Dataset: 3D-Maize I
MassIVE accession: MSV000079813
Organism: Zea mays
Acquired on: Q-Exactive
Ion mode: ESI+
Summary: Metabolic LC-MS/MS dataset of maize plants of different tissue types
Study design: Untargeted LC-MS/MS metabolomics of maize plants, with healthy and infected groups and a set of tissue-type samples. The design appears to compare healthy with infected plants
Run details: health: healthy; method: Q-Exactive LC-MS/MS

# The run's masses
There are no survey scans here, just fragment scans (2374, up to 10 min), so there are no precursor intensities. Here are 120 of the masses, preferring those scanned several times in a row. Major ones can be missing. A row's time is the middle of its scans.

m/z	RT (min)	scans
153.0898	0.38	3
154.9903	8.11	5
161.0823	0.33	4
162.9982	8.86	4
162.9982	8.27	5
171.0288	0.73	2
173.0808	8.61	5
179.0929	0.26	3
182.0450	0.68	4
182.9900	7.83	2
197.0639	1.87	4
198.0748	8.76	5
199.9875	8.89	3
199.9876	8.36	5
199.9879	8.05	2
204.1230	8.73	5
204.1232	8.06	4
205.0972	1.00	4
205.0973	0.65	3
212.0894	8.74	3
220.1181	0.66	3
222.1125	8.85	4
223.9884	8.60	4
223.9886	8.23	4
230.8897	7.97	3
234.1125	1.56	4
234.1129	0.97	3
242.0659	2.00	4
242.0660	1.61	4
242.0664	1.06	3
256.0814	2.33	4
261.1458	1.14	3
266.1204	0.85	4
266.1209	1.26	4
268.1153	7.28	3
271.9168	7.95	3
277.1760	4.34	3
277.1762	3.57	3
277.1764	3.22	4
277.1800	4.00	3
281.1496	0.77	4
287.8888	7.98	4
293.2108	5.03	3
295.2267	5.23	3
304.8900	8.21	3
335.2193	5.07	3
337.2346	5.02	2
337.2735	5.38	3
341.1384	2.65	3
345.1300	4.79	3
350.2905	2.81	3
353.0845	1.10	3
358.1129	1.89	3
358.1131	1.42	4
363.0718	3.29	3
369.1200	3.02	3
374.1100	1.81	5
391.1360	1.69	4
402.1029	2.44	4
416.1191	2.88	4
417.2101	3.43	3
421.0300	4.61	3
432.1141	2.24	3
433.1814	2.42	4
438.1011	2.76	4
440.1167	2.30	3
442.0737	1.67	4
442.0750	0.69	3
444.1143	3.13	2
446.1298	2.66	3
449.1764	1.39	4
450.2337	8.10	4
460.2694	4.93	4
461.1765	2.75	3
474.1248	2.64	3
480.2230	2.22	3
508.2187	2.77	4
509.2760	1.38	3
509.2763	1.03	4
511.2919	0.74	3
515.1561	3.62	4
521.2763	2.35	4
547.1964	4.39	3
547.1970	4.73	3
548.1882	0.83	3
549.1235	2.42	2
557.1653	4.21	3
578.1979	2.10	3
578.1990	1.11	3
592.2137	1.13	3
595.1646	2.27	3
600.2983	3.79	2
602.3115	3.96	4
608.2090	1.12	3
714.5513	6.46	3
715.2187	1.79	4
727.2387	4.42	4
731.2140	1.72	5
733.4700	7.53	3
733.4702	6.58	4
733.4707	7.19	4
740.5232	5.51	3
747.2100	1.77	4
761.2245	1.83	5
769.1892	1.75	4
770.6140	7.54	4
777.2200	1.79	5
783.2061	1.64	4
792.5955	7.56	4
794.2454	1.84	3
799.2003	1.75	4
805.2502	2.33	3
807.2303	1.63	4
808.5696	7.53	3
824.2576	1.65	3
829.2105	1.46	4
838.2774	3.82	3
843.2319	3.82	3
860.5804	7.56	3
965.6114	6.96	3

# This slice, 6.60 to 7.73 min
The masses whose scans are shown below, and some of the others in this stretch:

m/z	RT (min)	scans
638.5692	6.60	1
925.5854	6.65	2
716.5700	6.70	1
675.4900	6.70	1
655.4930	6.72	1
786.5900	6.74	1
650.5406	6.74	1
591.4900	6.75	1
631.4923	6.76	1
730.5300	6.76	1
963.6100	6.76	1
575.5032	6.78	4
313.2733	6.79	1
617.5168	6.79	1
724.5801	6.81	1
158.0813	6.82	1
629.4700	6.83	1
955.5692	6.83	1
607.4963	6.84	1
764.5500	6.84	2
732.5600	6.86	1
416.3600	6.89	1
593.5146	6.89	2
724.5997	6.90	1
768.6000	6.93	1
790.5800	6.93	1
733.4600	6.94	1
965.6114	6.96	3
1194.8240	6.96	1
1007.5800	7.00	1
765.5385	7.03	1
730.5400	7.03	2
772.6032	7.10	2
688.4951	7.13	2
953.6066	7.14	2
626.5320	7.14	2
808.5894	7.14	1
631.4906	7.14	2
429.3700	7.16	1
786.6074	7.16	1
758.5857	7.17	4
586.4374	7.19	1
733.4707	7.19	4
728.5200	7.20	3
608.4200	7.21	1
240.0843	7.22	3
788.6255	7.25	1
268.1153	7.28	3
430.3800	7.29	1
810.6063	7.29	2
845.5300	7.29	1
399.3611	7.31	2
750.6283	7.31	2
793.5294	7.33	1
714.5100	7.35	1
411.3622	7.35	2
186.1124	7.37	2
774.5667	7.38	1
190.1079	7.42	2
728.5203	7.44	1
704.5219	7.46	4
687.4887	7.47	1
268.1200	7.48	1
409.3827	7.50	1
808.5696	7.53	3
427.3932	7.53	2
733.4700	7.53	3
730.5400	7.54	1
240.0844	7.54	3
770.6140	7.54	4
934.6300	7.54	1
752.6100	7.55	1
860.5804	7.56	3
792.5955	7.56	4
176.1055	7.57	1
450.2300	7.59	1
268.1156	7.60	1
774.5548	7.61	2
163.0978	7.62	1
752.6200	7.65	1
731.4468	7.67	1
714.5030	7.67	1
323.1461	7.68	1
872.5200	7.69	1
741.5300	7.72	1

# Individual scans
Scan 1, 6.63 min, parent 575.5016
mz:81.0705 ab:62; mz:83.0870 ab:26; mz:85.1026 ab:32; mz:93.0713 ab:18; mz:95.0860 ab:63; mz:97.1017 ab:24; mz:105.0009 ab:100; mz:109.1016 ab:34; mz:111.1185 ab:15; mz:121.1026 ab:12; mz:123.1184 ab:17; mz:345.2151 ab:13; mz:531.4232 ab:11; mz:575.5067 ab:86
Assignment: By mass alone: 109.1016 C8H13+, 97.1017 C7H13+, 95.0860 C7H11+, 81.0705 C6H9+.

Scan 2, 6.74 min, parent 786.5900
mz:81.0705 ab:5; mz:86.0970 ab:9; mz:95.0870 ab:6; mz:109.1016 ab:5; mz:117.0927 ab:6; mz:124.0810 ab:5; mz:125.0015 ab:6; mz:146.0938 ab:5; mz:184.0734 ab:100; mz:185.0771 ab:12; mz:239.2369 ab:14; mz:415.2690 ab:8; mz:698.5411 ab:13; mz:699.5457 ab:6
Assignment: By mass alone: 109.1016 C8H13+, 86.0970 C5H12N+, 81.0705 C6H9+.

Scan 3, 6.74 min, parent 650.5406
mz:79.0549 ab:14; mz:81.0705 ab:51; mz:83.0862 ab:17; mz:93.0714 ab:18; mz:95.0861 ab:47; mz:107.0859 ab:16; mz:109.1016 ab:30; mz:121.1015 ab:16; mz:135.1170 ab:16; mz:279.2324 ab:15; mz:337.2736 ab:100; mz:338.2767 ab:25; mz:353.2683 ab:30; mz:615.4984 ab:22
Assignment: By mass alone: 135.1170 C10H15+, 109.1016 C8H13+, 95.0861 C7H11+, 83.0862 C6H11+, 81.0705 C6H9+.

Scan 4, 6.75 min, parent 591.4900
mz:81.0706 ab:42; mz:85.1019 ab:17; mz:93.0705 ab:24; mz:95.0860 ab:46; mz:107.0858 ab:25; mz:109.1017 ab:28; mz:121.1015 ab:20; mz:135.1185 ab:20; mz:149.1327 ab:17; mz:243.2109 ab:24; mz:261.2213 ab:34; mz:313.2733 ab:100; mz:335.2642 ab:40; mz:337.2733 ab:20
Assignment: By mass alone: 109.1017 C8H13+, 107.0858 C8H11+, 95.0860 C7H11+, 93.0705 C7H9+, 81.0706 C6H9+.

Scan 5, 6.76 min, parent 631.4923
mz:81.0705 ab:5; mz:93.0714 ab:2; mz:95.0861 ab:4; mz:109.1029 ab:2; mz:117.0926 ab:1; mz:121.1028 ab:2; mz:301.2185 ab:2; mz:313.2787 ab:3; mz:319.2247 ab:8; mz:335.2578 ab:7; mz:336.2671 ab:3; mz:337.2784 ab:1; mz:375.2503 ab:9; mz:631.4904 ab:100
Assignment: By mass alone: 95.0861 C7H11+, 81.0705 C6H9+.

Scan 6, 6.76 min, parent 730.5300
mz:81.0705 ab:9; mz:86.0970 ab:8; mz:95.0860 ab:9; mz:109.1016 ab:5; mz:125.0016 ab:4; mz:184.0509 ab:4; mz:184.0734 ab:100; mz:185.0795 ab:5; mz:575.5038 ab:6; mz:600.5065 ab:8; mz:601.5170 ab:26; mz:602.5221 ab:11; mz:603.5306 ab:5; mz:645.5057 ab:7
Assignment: Tentative composition C40H75NO8P+. The selected precursor is its M+2 isotope peak. Confidence 0.65.

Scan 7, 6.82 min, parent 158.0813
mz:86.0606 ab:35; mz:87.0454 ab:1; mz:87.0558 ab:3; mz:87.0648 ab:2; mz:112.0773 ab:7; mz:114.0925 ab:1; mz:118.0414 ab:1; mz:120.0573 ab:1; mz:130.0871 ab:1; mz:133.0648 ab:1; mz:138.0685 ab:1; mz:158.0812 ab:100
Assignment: Tentative composition C7H12NO3+. May be an in-source fragment. Confidence 0.83.

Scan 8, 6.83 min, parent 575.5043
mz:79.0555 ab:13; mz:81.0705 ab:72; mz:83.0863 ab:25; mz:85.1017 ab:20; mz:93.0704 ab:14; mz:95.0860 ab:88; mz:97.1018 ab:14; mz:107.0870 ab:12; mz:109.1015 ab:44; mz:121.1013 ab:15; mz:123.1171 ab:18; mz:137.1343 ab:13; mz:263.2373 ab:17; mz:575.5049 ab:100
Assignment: Candidate ion formulas, none certain: C37H67O4+, score 0.75. The first would be C37H66O4 as [M+H]+. By mass alone: 109.1015 C8H13+, 95.0860 C7H11+, 85.1017 C6H13+, 83.0863 C6H11+, 81.0705 C6H9+.

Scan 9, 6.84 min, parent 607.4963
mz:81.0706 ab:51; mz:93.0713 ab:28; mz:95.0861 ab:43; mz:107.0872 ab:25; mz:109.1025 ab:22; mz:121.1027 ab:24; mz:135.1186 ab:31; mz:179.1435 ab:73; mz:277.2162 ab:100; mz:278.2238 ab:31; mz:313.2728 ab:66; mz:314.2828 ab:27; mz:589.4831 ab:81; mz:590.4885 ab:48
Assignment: Tentative composition C37H67O6+. Another ion of the same compound would help confirm this. Confidence 0.56.

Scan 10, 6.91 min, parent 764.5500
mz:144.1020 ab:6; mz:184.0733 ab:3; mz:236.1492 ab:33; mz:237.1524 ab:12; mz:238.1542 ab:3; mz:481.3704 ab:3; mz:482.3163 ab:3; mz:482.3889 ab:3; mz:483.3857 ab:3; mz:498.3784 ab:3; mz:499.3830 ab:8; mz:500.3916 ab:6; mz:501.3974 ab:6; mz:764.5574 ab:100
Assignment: DGTS or DGTA betaine lipid; DGTS 37:9; C47H73NO7; [M+H]+. Only the total of carbons and double bonds is known.

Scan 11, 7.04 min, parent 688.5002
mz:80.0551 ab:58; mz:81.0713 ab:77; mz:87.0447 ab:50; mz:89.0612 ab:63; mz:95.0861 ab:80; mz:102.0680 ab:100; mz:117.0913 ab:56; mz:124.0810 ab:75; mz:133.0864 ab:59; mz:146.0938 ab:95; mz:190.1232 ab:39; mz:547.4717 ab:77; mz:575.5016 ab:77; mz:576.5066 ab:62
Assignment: Tentative composition C38H72O8P+. The selected precursor is its M+1 isotope peak.

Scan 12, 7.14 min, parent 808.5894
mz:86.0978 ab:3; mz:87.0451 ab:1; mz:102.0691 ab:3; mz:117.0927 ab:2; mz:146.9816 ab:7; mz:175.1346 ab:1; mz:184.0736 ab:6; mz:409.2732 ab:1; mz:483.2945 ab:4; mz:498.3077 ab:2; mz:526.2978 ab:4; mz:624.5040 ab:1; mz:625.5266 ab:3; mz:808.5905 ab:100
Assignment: By mass alone: 87.0451 C4H7O2+.

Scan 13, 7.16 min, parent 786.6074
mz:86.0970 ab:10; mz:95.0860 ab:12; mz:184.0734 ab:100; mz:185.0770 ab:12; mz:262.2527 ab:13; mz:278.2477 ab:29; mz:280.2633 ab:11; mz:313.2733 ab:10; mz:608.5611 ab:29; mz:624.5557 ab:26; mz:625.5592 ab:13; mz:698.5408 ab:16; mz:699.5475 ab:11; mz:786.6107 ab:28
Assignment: Neutral losses: C6H10O5 to 624.5557. By mass alone: 95.0860 C7H11+, 86.0970 C5H12N+.

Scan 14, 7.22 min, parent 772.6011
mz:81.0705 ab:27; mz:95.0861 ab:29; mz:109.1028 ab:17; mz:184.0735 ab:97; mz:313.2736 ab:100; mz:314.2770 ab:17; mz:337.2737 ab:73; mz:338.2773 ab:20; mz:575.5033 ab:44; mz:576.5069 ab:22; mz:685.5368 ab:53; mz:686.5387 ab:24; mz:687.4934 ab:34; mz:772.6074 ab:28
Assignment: By mass alone: 95.0861 C7H11+, 81.0705 C6H9+.

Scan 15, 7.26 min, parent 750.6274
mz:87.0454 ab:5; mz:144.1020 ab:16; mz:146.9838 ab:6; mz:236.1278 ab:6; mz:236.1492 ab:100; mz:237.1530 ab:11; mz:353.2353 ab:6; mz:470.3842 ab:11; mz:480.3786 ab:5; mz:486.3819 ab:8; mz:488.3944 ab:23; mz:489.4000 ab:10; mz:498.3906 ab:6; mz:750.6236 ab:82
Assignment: Level 3: DGTS 35:2 | C45H83NO7 | [M+H]+.

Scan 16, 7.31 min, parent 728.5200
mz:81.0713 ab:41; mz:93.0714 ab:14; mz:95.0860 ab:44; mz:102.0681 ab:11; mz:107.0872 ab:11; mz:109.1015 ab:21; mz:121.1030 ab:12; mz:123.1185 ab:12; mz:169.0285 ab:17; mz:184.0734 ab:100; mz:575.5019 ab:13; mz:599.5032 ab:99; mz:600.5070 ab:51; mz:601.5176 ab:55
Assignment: Fragments: 601.5176 C39H69O4+, 599.5032 C39H67O4+, 184.0734 C5H15NO4P+, 95.0860 C7H11+. Tentative composition C40H75NO8P+. Confidence 0.79.

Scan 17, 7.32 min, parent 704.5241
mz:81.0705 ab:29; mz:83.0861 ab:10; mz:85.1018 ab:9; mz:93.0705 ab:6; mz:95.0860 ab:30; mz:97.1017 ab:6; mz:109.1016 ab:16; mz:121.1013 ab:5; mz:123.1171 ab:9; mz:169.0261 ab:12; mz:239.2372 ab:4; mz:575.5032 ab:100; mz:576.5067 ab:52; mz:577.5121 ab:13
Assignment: Assigned ions: 575.5032 C37H67O4+, 95.0860 C7H11+, 81.0705 C6H9+. Composition C38H75NO8P+; not identified further. Confidence 0.97. Likely class: Glycerophospholipids.

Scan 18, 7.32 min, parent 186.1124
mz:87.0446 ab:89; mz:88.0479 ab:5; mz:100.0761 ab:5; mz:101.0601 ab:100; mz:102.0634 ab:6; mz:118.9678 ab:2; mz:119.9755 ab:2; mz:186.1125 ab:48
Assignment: Composition C9H16NO3+; not identified further. Confidence 0.99.

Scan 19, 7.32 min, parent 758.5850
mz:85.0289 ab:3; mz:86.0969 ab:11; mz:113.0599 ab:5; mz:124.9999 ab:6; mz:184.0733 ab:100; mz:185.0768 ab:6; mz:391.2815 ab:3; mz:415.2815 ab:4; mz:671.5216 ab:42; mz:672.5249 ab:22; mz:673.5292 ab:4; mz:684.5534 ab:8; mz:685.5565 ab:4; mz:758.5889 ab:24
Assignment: By mass alone: 113.0599 C6H9O2+, 86.0969 C5H12N+.

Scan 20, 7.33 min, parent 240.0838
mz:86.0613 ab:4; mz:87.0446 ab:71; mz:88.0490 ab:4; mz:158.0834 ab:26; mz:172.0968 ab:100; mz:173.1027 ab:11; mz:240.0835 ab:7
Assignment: C9H15NNaO5+; most likely C9H15NO5 as [M+Na]+. No structure assigned. Confidence 0.91. Likely class: Carboxylic acids and derivatives. Another ion of the same compound would help confirm this.

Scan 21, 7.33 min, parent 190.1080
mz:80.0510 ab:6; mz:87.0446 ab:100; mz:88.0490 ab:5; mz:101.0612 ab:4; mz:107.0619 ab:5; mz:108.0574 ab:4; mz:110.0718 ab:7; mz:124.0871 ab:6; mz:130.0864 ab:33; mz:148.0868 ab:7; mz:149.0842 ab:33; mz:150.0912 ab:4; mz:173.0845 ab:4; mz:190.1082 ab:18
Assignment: Fragment formulas: 130.0864 C6H12NO2+, 87.0446 C4H7O2+. Composition C8H16NO4+; not identified further. Confidence 0.91.

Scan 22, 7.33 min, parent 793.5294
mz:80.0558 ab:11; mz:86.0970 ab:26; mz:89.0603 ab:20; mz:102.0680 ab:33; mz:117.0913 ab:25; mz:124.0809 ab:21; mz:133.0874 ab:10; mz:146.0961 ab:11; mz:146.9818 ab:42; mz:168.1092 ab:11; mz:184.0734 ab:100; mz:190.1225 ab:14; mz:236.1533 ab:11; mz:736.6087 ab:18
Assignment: By mass alone: 146.0961 C10H12N+, 117.0913 C6H13O2+, 89.0603 C4H9O2+, 86.0970 C5H12N+.

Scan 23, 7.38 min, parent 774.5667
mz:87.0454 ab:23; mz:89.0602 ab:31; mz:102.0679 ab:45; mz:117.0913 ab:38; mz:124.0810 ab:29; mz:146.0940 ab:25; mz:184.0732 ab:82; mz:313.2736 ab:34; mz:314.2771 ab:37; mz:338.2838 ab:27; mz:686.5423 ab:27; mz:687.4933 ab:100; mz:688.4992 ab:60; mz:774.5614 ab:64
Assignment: By mass alone: 117.0913 C6H13O2+, 89.0602 C4H9O2+.

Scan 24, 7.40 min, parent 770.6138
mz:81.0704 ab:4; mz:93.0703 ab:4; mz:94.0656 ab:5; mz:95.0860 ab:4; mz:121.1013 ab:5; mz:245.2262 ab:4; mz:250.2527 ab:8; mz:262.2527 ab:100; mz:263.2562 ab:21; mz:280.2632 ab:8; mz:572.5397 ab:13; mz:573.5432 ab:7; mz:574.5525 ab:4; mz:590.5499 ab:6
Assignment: C44H84NO9+; most likely C44H83NO9 as [M+H]+. No structure assigned. Confidence 0.98. Likely class: Sphingolipids.

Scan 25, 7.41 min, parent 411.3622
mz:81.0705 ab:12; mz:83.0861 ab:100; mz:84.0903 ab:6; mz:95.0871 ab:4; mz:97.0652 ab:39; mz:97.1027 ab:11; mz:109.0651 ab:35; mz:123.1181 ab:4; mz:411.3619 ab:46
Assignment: C29H47O+; most likely C29H46O as [M+H]+. No structure assigned. Confidence 0.99. Likely class: Steroids and steroid derivatives.
Ranked candidates for C29H46O [M+H]+: Stigmasta-4,22-dien-3-one, CCC(C=CC(C)C1CCC2C3CCC4=CC(=O)CCC4(C)C3CCC12C)C(C)C (49%) | C=C(C)C(C)(C)CCC(C)C1CCC2C3CCC4=CC(=O)CCC4(C)C3CCC12C (4%) | CCC(=CCC(C)C)C(C)C1CCC2C3CCC4=CC(=O)CCC4(C)C3CCC12C (4%) | not listed (43%)

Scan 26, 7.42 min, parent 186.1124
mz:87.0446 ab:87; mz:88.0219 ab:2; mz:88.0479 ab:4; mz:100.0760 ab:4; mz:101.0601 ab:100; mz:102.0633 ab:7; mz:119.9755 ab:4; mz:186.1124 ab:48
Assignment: Assigned product ions: 101.0601 C5H9O2+, 100.0760 C5H10NO+, 87.0446 C4H7O2+. Composition C9H16NO3+; not identified further. Confidence 0.99.

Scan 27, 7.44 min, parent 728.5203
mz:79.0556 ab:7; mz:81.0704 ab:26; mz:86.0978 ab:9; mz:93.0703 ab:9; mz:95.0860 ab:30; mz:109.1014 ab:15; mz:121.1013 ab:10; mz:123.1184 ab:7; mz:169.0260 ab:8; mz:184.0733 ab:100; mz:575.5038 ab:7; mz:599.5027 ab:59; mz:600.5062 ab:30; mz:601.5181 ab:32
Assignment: Tentative composition C40H75NO8P+. Confidence 0.79.

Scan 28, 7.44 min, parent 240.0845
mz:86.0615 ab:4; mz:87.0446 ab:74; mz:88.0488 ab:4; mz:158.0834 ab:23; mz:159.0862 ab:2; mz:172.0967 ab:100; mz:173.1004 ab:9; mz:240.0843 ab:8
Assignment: C9H15NNaO5+; most likely C9H15NO5 as [M+Na]+. No structure assigned. Confidence 0.92. Likely class: Carboxylic acids and derivatives. Another ion of the same compound would help confirm this.

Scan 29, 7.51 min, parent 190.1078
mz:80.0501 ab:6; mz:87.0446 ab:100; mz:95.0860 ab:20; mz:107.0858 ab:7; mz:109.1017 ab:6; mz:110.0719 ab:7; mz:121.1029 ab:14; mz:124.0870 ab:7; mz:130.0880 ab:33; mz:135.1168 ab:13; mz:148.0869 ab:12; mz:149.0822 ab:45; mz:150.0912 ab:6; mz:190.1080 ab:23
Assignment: Fragments: 95.0860 C7H11+, 87.0446 C4H7O2+, 80.0501 C5H6N+. Composition C8H16NO4+; not identified further. Confidence 0.91.

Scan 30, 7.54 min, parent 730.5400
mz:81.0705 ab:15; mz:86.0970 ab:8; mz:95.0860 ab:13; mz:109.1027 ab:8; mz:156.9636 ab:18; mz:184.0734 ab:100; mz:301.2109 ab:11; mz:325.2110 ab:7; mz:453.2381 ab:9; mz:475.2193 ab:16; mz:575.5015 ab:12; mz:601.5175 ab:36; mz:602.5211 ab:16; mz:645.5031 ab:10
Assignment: Assigned ions: 601.5175 C39H69O4+, 184.0734 C5H15NO4P+. Lipid: PC 32:2 (C40H76NO8P, [M+H]+).

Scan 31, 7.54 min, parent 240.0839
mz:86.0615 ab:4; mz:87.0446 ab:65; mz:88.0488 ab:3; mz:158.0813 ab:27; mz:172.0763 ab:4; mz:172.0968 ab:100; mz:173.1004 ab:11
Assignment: C9H15NNaO5+; most likely C9H15NO5 as [M+Na]+. No structure assigned. Confidence 0.91. Likely class: Carboxylic acids and derivatives. Another ion of the same compound would help confirm this.

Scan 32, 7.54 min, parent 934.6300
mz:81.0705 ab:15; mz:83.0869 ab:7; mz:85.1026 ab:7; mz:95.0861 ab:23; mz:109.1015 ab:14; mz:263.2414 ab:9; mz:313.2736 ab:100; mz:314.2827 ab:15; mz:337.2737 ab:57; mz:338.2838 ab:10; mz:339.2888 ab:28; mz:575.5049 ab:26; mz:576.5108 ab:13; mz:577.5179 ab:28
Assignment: By mass alone: 109.1015 C8H13+, 95.0861 C7H11+, 81.0705 C6H9+.

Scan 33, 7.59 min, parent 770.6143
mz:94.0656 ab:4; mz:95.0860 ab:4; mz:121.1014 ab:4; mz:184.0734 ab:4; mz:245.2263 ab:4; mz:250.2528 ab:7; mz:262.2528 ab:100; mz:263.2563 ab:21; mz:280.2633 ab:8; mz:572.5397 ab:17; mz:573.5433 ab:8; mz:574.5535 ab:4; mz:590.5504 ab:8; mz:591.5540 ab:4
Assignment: C44H84NO9+; most likely C44H83NO9 as [M+H]+. No structure assigned. Confidence 0.98.

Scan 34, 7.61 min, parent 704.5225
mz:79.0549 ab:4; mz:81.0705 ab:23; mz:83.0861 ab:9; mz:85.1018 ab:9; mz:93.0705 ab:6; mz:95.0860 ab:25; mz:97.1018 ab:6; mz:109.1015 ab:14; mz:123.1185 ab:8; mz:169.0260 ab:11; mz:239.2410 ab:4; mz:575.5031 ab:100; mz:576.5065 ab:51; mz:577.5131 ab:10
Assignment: Composition C38H75NO8P+; not identified further. Confidence 0.97. Likely class: Glycerophospholipids.

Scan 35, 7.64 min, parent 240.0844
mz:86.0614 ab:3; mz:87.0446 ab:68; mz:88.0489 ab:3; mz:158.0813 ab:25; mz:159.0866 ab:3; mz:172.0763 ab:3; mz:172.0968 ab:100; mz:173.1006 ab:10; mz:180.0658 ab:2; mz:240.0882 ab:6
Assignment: C9H15NNaO5+; most likely C9H15NO5 as [M+Na]+. No structure assigned. Confidence 0.92. Likely class: Carboxylic acids and derivatives. Another ion of the same compound would help confirm this.

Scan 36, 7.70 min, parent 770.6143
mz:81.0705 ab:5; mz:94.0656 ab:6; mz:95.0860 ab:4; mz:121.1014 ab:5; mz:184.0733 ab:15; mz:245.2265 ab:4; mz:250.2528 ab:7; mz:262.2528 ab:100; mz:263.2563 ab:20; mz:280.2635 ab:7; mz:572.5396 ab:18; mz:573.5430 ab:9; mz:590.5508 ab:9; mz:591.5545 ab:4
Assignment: Peaks explained: 590.5508 C38H72NO3+, 572.5396 C38H70NO2+, 280.2635 C18H34NO+, 262.2528 C18H32N+. C44H84NO9+; most likely C44H83NO9 as [M+H]+. No structure assigned. Confidence 0.97. Likely class: Sphingolipids.

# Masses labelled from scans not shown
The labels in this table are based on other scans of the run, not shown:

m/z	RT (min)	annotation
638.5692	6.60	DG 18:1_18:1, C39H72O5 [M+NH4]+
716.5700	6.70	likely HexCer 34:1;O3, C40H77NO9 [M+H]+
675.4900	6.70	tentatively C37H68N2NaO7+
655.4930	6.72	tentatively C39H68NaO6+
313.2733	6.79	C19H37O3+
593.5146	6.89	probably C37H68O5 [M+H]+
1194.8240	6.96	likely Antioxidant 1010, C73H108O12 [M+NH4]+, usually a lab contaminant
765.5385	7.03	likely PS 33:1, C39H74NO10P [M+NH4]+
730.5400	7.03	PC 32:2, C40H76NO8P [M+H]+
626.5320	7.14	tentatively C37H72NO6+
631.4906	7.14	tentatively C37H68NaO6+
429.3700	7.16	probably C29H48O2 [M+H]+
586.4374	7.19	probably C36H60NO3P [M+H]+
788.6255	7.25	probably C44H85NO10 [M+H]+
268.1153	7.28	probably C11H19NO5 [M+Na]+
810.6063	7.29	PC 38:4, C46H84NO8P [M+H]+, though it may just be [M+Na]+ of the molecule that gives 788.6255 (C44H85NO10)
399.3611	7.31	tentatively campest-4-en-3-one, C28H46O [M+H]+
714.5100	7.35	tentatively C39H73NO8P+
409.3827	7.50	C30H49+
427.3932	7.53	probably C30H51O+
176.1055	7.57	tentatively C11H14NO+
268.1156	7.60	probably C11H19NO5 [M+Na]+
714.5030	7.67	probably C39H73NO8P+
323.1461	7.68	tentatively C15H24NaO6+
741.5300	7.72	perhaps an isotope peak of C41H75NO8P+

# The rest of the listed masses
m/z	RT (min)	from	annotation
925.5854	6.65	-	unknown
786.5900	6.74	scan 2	unknown
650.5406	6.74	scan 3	unknown
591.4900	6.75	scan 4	unknown
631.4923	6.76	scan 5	unknown
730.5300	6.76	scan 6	perhaps an isotope peak of C40H75NO8P+
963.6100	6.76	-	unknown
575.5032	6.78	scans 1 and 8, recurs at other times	unknown (perhaps background, or a peak's tail)
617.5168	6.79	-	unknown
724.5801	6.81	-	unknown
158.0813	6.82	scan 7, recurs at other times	tentatively C7H12NO3+ (perhaps background, or a peak's tail)
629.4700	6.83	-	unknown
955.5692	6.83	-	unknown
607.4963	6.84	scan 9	tentatively C37H67O6+
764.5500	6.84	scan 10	DGTS 37:9, C47H73NO7 [M+H]+
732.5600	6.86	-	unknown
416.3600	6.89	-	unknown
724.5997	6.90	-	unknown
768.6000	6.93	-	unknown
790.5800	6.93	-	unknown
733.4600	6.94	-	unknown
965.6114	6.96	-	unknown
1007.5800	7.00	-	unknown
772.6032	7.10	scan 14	unknown
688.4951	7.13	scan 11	perhaps an isotope peak of C38H72O8P+
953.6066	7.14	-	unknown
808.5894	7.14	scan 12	unknown
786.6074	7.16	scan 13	unknown
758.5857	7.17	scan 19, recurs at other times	unknown (perhaps background, or a peak's tail)
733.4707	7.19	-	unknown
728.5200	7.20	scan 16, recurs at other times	tentatively C40H75NO8P+ (perhaps background, or a peak's tail)
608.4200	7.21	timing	probably [M+Na]+ of the molecule that gives 586.4374 (C36H60NO3P)
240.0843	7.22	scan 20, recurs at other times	probably C9H15NO5 [M+Na]+ (perhaps background, or a peak's tail)
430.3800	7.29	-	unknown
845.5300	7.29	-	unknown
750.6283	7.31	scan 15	DGTS 35:2, C45H83NO7 [M+H]+
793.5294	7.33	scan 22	unknown
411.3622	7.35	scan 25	probably C29H46O [M+H]+
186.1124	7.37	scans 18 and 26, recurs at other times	C9H16NO3+ (perhaps background, or a peak's tail)
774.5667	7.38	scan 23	unknown
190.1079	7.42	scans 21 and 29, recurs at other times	C8H16NO4+ (perhaps background, or a peak's tail)
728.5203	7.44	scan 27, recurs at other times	tentatively C40H75NO8P+ (perhaps background, or a peak's tail)
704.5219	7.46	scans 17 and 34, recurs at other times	C38H75NO8P+ (perhaps background, or a peak's tail)
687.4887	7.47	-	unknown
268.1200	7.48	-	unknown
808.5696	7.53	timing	probably [M+K]+ of the molecule that gives 770.6140 (C44H83NO9)
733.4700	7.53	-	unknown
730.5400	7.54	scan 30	PC 32:2, C40H76NO8P [M+H]+
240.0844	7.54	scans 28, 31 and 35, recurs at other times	probably C9H15NO5 [M+Na]+ (perhaps background, or a peak's tail)
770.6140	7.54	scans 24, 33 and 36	probably C44H83NO9 [M+H]+
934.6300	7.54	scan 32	unknown
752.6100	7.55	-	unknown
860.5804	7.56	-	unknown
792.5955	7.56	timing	probably [M+Na]+ of the molecule that gives 770.6140 (C44H83NO9)
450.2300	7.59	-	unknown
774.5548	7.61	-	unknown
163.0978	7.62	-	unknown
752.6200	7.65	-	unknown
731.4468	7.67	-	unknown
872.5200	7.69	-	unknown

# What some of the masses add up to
- At 7.19 min, 2 masses probably come from one molecule, C36H60NO3P: 586.4374 [M+H]+ and 608.4200 [M+Na]+.
- At 7.54 min, 3 masses probably come from one molecule, C44H83NO9: 770.6140 [M+H]+, 792.5955 [M+Na]+ and 808.5696 [M+K]+.